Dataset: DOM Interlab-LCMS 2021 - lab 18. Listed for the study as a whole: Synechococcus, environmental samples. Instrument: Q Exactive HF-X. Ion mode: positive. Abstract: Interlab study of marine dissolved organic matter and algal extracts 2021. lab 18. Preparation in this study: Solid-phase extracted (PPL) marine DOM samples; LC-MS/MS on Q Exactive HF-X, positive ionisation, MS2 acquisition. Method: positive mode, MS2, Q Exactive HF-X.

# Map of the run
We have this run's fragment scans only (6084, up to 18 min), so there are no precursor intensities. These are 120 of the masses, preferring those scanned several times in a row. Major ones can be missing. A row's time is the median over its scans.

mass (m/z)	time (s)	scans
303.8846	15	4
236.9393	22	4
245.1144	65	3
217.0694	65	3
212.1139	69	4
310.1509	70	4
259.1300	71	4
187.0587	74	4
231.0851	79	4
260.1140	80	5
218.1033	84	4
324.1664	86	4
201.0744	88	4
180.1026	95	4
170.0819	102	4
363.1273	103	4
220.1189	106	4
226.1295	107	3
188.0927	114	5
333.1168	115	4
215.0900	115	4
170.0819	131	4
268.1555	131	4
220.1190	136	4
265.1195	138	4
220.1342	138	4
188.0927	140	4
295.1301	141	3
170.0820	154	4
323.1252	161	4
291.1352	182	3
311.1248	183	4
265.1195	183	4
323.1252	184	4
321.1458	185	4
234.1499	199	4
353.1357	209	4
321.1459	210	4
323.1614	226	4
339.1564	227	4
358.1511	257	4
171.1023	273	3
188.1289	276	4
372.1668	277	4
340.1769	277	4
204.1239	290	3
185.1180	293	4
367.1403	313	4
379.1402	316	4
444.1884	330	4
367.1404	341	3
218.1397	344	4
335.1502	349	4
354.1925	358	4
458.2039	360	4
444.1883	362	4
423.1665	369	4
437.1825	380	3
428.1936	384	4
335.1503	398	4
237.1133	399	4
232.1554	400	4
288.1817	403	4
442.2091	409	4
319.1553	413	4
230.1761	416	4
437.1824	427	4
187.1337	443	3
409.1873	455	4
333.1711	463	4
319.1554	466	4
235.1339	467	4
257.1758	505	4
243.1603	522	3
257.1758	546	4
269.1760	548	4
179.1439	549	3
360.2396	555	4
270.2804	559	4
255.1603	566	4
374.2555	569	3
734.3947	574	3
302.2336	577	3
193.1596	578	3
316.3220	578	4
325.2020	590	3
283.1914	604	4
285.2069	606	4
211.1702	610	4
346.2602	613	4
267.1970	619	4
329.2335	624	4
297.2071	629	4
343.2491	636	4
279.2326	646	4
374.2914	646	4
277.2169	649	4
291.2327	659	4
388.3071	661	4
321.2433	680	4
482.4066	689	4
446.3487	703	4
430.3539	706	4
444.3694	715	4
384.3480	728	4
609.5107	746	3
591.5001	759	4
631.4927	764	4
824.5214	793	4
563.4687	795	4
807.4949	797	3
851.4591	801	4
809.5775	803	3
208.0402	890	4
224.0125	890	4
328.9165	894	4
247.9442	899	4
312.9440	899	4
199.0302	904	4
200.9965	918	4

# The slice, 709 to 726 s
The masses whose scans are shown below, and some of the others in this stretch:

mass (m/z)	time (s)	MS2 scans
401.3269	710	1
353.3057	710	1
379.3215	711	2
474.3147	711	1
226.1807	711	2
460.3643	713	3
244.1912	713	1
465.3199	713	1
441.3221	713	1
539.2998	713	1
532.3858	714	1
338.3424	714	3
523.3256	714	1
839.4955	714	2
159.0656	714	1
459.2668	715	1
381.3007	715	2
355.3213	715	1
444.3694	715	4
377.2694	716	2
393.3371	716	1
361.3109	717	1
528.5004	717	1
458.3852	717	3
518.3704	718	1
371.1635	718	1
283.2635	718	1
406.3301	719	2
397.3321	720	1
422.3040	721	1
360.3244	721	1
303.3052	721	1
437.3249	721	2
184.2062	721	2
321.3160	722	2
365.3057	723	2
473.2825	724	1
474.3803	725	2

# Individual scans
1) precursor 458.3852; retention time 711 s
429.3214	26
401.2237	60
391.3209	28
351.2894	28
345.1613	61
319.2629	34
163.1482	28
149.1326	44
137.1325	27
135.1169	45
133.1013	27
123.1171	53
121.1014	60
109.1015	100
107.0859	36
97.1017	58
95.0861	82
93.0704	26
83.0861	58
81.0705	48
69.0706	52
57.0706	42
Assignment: Ion C26H52NO5+, likely [M+NH4]+ of C26H48O5; structure open. Confidence 0.88.

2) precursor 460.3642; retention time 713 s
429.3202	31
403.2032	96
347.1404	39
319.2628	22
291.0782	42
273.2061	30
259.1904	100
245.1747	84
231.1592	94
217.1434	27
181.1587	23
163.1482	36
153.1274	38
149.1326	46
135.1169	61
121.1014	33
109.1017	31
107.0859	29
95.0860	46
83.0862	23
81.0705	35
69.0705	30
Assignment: Precursor loses CH5N to 429.3202. Ion C25H50NO6+, likely [M+NH4]+ of C25H46O6; structure open. Confidence 0.88.

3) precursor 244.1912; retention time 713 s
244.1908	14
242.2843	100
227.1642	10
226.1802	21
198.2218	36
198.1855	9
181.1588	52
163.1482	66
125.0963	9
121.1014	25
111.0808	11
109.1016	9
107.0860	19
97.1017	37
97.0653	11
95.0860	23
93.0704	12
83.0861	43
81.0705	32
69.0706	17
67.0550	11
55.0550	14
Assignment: Precursor loses NH3 to 227.1642, H2O to 226.1802. The ion is C13H26NO3+. Confidence 1.00.

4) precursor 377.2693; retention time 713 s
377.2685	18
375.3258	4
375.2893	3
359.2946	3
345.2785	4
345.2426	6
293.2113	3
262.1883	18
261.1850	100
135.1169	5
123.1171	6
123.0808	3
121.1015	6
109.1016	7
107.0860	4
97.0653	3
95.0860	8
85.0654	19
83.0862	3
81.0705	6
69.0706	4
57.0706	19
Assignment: Ion C23H37O4+, likely [M+H]+ of C23H36O4; structure open. Confidence 0.83.

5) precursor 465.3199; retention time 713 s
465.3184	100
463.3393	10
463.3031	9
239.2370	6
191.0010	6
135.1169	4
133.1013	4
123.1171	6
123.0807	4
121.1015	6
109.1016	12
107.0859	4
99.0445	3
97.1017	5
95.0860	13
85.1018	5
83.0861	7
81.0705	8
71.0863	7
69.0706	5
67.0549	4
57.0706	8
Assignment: Elutes with scan 2, and the two masses fit one molecule, C25H46O6, as [M+NH4]+ there and [M+Na]+ here. Without that clue: Small ions: 109.1016 C8H13+, 95.0860 C7H11+, 83.0861 C6H11+, 81.0705 C6H9+, 57.0706 C4H9+. Formula: undetermined. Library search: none.

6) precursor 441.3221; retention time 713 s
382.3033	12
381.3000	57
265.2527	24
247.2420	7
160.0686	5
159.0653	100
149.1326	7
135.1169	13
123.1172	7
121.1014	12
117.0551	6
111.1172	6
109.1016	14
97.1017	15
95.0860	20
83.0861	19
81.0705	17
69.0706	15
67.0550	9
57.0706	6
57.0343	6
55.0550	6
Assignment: Precursor loses C2H4O2 to 381.3000. Ion C25H45O6+, likely [M+H]+ of C25H44O6; structure open. Confidence 0.98.

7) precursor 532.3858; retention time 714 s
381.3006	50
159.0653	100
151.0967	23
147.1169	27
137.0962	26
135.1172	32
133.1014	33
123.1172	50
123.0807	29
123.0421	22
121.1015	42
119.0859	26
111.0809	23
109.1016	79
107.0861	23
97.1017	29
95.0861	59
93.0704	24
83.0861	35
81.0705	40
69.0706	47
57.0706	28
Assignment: Best ion formula, uncertain: C28H54NO8+.

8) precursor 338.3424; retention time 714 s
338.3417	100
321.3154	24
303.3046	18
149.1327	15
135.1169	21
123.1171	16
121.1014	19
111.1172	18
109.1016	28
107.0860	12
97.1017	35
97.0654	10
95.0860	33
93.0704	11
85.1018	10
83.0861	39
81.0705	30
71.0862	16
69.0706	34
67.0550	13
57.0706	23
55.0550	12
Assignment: Precursor loses NH3 to 321.3154, H2O + NH3 to 303.3046. Ion C22H44NO+, likely [M+H]+ of C22H43NO; structure open. Confidence 0.94. Class: Fatty Acyls.

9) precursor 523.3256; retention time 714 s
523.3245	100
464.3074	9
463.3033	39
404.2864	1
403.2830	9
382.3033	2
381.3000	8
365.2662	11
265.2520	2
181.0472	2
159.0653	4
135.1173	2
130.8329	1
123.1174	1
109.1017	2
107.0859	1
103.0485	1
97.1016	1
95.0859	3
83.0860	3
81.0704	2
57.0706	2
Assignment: Precursor loses C2H4O2 to 463.3033. Fragments: 463.3033 C25H44NaO6+, 403.2830 C23H40NaO4+, 365.2662 C20H38NaO4+. Tentatively 2,3-diacetyloxypropyl 12-acetyloxyoctadecanoate, CCCCCCC(CCCCCCCCCCC(=O)OCC(COC(C)=O)OC(C)=O)OC(C)=O or a related isomer (C27H48O8, [M+Na]+). Confidence 0.51.
Possible structures for C27H48O8 [M+Na]+ (probability): 2,3-diacetyloxypropyl 12-acetyloxyoctadecanoate, CCCCCCC(CCCCCCCCCCC(=O)OCC(COC(C)=O)OC(C)=O)OC(C)=O, p=0.37 | 1,3-diacetyloxypropan-2-yl 12-acetyloxyoctadecanoate, CCCCCCC(CCCCCCCCCCC(=O)OC(COC(C)=O)COC(C)=O)OC(C)=O, p=0.07 | CCCCCCCC(CCCCCCCCCC(=O)OCC(COC(C)=O)OC(C)=O)OC(C)=O, p=0.06 | 2,3-diacetyloxypropyl 3-acetyloxyoctadecanoate, CCCCCCCCCCCCCCCC(CC(=O)OCC(COC(C)=O)OC(C)=O)OC(C)=O, p=0.03 | other, p=0.47

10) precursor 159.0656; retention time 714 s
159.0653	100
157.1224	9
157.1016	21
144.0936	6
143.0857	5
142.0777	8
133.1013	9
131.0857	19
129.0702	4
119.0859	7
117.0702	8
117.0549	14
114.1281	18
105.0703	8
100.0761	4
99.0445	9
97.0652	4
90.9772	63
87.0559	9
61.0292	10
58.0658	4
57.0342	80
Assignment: Precursor loses C2H2O to 117.0549, C2H4O2 to 99.0445. Ion C7H11O4+, likely [M+H]+ of C7H10O4; structure open.

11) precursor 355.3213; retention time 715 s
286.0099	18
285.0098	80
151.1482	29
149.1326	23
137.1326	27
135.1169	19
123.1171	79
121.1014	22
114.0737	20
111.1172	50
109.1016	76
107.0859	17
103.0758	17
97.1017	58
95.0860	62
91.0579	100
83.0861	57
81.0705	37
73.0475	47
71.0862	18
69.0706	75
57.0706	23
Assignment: Ion C22H43O3+, likely [M+H]+ of C22H42O3; structure open. Confidence 0.95.

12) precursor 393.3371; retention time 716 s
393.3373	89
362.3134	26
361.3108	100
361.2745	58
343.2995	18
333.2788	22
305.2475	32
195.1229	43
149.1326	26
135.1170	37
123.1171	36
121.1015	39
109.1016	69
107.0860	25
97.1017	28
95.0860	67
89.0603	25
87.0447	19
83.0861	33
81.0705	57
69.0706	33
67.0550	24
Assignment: Precursor loses CH4O to 361.3108. Best ion formula, uncertain: C25H45O3+. Confidence 0.81.

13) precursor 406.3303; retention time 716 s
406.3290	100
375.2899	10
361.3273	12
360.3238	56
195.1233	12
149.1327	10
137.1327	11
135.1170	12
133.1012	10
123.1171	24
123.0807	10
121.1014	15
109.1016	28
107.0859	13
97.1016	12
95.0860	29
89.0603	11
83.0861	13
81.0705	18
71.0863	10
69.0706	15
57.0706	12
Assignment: Precursor loses CH2O2 to 360.3238. Best ion formula, uncertain: C23H45NNaO3+. Another ion of the same compound would help confirm this. Confidence 0.77.

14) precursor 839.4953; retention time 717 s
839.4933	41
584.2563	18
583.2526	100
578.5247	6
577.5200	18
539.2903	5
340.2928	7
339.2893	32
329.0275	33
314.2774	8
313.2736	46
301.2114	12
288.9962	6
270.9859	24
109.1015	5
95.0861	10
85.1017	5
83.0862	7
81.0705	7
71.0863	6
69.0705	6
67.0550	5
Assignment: Small ions: 95.0861 C7H11+, 83.0862 C6H11+, 81.0705 C6H9+, 71.0863 C5H11+, 69.0705 C5H9+. Formula: undetermined. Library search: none.

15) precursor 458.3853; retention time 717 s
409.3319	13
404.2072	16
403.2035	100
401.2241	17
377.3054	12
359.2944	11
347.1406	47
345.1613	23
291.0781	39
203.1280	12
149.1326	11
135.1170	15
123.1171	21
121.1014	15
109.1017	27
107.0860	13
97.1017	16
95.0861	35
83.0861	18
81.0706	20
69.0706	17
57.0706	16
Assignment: Best ion formula, uncertain: C26H52NO5+. Confidence 0.56.

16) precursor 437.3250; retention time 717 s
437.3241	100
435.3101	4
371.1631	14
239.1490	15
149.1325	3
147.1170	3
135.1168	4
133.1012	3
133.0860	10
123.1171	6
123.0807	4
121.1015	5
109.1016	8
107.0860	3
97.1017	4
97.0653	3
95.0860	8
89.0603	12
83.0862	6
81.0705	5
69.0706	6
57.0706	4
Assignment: Small ions: 123.1171 C9H15+, 109.1016 C8H13+, 95.0860 C7H11+, 89.0603 C4H9O2+, 83.0862 C6H11+. Possible markers: 89.0603 (polyethylene glycol unit). Formula: undetermined. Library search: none.

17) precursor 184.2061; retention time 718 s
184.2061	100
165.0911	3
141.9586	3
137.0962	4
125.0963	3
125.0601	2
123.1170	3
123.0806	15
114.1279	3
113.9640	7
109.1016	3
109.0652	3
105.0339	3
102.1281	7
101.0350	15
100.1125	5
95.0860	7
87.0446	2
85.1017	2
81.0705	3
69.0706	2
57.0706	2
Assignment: Best ion formula, uncertain: C12H26N+.

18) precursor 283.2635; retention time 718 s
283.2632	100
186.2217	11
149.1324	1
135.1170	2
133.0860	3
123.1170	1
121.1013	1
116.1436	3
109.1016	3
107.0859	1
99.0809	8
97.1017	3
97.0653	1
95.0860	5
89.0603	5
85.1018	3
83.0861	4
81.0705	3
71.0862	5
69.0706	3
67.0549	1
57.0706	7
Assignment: Ion C18H35O2+, likely [M+H]+ of C18H34O2; structure open. Confidence 0.73.

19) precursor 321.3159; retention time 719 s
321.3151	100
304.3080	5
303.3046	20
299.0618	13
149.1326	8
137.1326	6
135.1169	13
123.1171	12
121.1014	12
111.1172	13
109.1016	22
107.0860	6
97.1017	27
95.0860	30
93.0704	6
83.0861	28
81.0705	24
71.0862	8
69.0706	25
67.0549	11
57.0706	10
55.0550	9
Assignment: Precursor loses H2O to 303.3046. Small ions: 97.1017 C7H13+, 95.0860 C7H11+, 83.0861 C6H11+, 81.0705 C6H9+, 69.0706 C5H9+. Formula: undetermined. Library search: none.

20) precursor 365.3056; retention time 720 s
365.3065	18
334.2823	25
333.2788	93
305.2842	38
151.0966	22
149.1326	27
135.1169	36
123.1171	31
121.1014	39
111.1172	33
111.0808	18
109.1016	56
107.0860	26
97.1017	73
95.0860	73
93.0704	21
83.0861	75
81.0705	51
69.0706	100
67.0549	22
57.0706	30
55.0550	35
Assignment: Precursor loses CH4O to 333.2788, C2H4O2 to 305.2842. Assigned ions: 333.2788 C22H37O2+, 83.0861 C6H11+, 69.0706 C5H9+. A weak lead: FA 22:2;O2 methyl ester, C23H42O4, [M+H-H2O]+. Confidence 0.53.

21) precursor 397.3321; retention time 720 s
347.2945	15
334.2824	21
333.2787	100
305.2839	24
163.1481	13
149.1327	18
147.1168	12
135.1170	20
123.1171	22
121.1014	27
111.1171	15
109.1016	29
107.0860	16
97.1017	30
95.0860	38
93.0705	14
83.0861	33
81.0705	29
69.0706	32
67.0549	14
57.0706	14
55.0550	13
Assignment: Ion C24H45O4+, likely [M+H]+ of C24H44O4; structure open. Confidence 0.89. Class: Fatty Acyls.

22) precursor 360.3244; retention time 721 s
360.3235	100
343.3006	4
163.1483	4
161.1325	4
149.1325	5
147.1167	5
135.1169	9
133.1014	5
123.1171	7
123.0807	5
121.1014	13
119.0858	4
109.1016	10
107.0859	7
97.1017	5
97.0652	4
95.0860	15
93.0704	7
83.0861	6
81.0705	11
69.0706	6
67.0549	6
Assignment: A weak lead: FA 22:1 amide, C22H43NO, [M+Na]+. Another ion of the same compound would help confirm this. Confidence 0.91.

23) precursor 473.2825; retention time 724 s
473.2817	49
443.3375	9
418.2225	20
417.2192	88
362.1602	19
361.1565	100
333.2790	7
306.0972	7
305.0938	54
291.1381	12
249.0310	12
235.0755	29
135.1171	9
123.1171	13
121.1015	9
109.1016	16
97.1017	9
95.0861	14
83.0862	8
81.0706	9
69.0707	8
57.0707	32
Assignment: Precursor loses C4H8 to 417.2192. Ion C28H42O4P+, likely [M+H]+ of C28H41O4P; structure open. Confidence 0.82.
Possible structures for C28H41O4P [M+H]+ (probability): CC(C)(C)c1cc2c(c(C(C)(C)C)c1)OP(=O)(O)Oc1c-2cc(C(C)(C)C)cc1C(C)(C)C, p=0.11 | other, p=0.89

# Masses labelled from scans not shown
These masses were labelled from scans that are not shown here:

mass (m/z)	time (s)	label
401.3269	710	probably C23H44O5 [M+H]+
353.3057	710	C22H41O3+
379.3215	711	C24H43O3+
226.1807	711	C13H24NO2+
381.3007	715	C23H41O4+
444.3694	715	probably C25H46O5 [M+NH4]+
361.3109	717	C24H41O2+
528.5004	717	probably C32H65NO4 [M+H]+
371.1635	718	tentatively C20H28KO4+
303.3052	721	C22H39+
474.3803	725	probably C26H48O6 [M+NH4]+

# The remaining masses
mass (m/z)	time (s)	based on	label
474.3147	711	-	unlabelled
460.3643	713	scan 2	probably C25H46O6 [M+NH4]+
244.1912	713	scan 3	C13H26NO3+
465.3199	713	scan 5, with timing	probably [M+Na]+ of the molecule that gives 460.3643 (C25H46O6)
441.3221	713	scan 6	probably C25H44O6 [M+H]+
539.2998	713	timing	probably [M+K]+ of the molecule that gives 523.3256 (C27H48O8)
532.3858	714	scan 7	tentatively C28H54NO8+
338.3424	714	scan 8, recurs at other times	probably C22H43NO [M+H]+ (perhaps background, or a peak's tail)
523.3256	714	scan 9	tentatively 2,3-diacetyloxypropyl 12-acetyloxyoctadecanoate or an isomer, C27H48O8 [M+Na]+
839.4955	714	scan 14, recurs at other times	unlabelled (perhaps background, or a peak's tail)
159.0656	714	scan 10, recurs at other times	probably C7H10O4 [M+H]+ (perhaps background, or a peak's tail)
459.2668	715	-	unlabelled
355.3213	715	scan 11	probably C22H42O3 [M+H]+
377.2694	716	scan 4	probably C23H36O4 [M+H]+
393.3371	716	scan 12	tentatively C25H45O3+
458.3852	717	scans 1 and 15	probably C26H48O5 [M+NH4]+
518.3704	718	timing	probably [M+NH4]+ of the molecule that gives 523.3256 (C27H48O8)
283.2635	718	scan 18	probably C18H34O2 [M+H]+
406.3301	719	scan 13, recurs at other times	tentatively C23H45NNaO3+ (perhaps background, or a peak's tail)
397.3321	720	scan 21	probably C24H44O4 [M+H]+
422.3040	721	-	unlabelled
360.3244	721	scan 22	tentatively FA 22:1 amide, C22H43NO [M+Na]+, usually a lab contaminant
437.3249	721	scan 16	unlabelled
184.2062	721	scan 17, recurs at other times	tentatively C12H26N+ (perhaps background, or a peak's tail)
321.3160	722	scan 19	unlabelled
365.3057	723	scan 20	tentatively FA 22:2;O2 methyl ester, C23H42O4 [M+H-H2O]+
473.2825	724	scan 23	probably C28H41O4P [M+H]+

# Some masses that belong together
- At 713 s, 2 masses probably come from one molecule, C25H46O6: 460.3643 [M+NH4]+ and 465.3199 [M+Na]+.
- At 714 s, 3 masses probably come from one molecule, tentatively 2,3-diacetyloxypropyl 12-acetyloxyoctadecanoate or an isomer (C27H48O8): 523.3256 [M+Na]+, 518.3704 [M+NH4]+ and 539.2998 [M+K]+.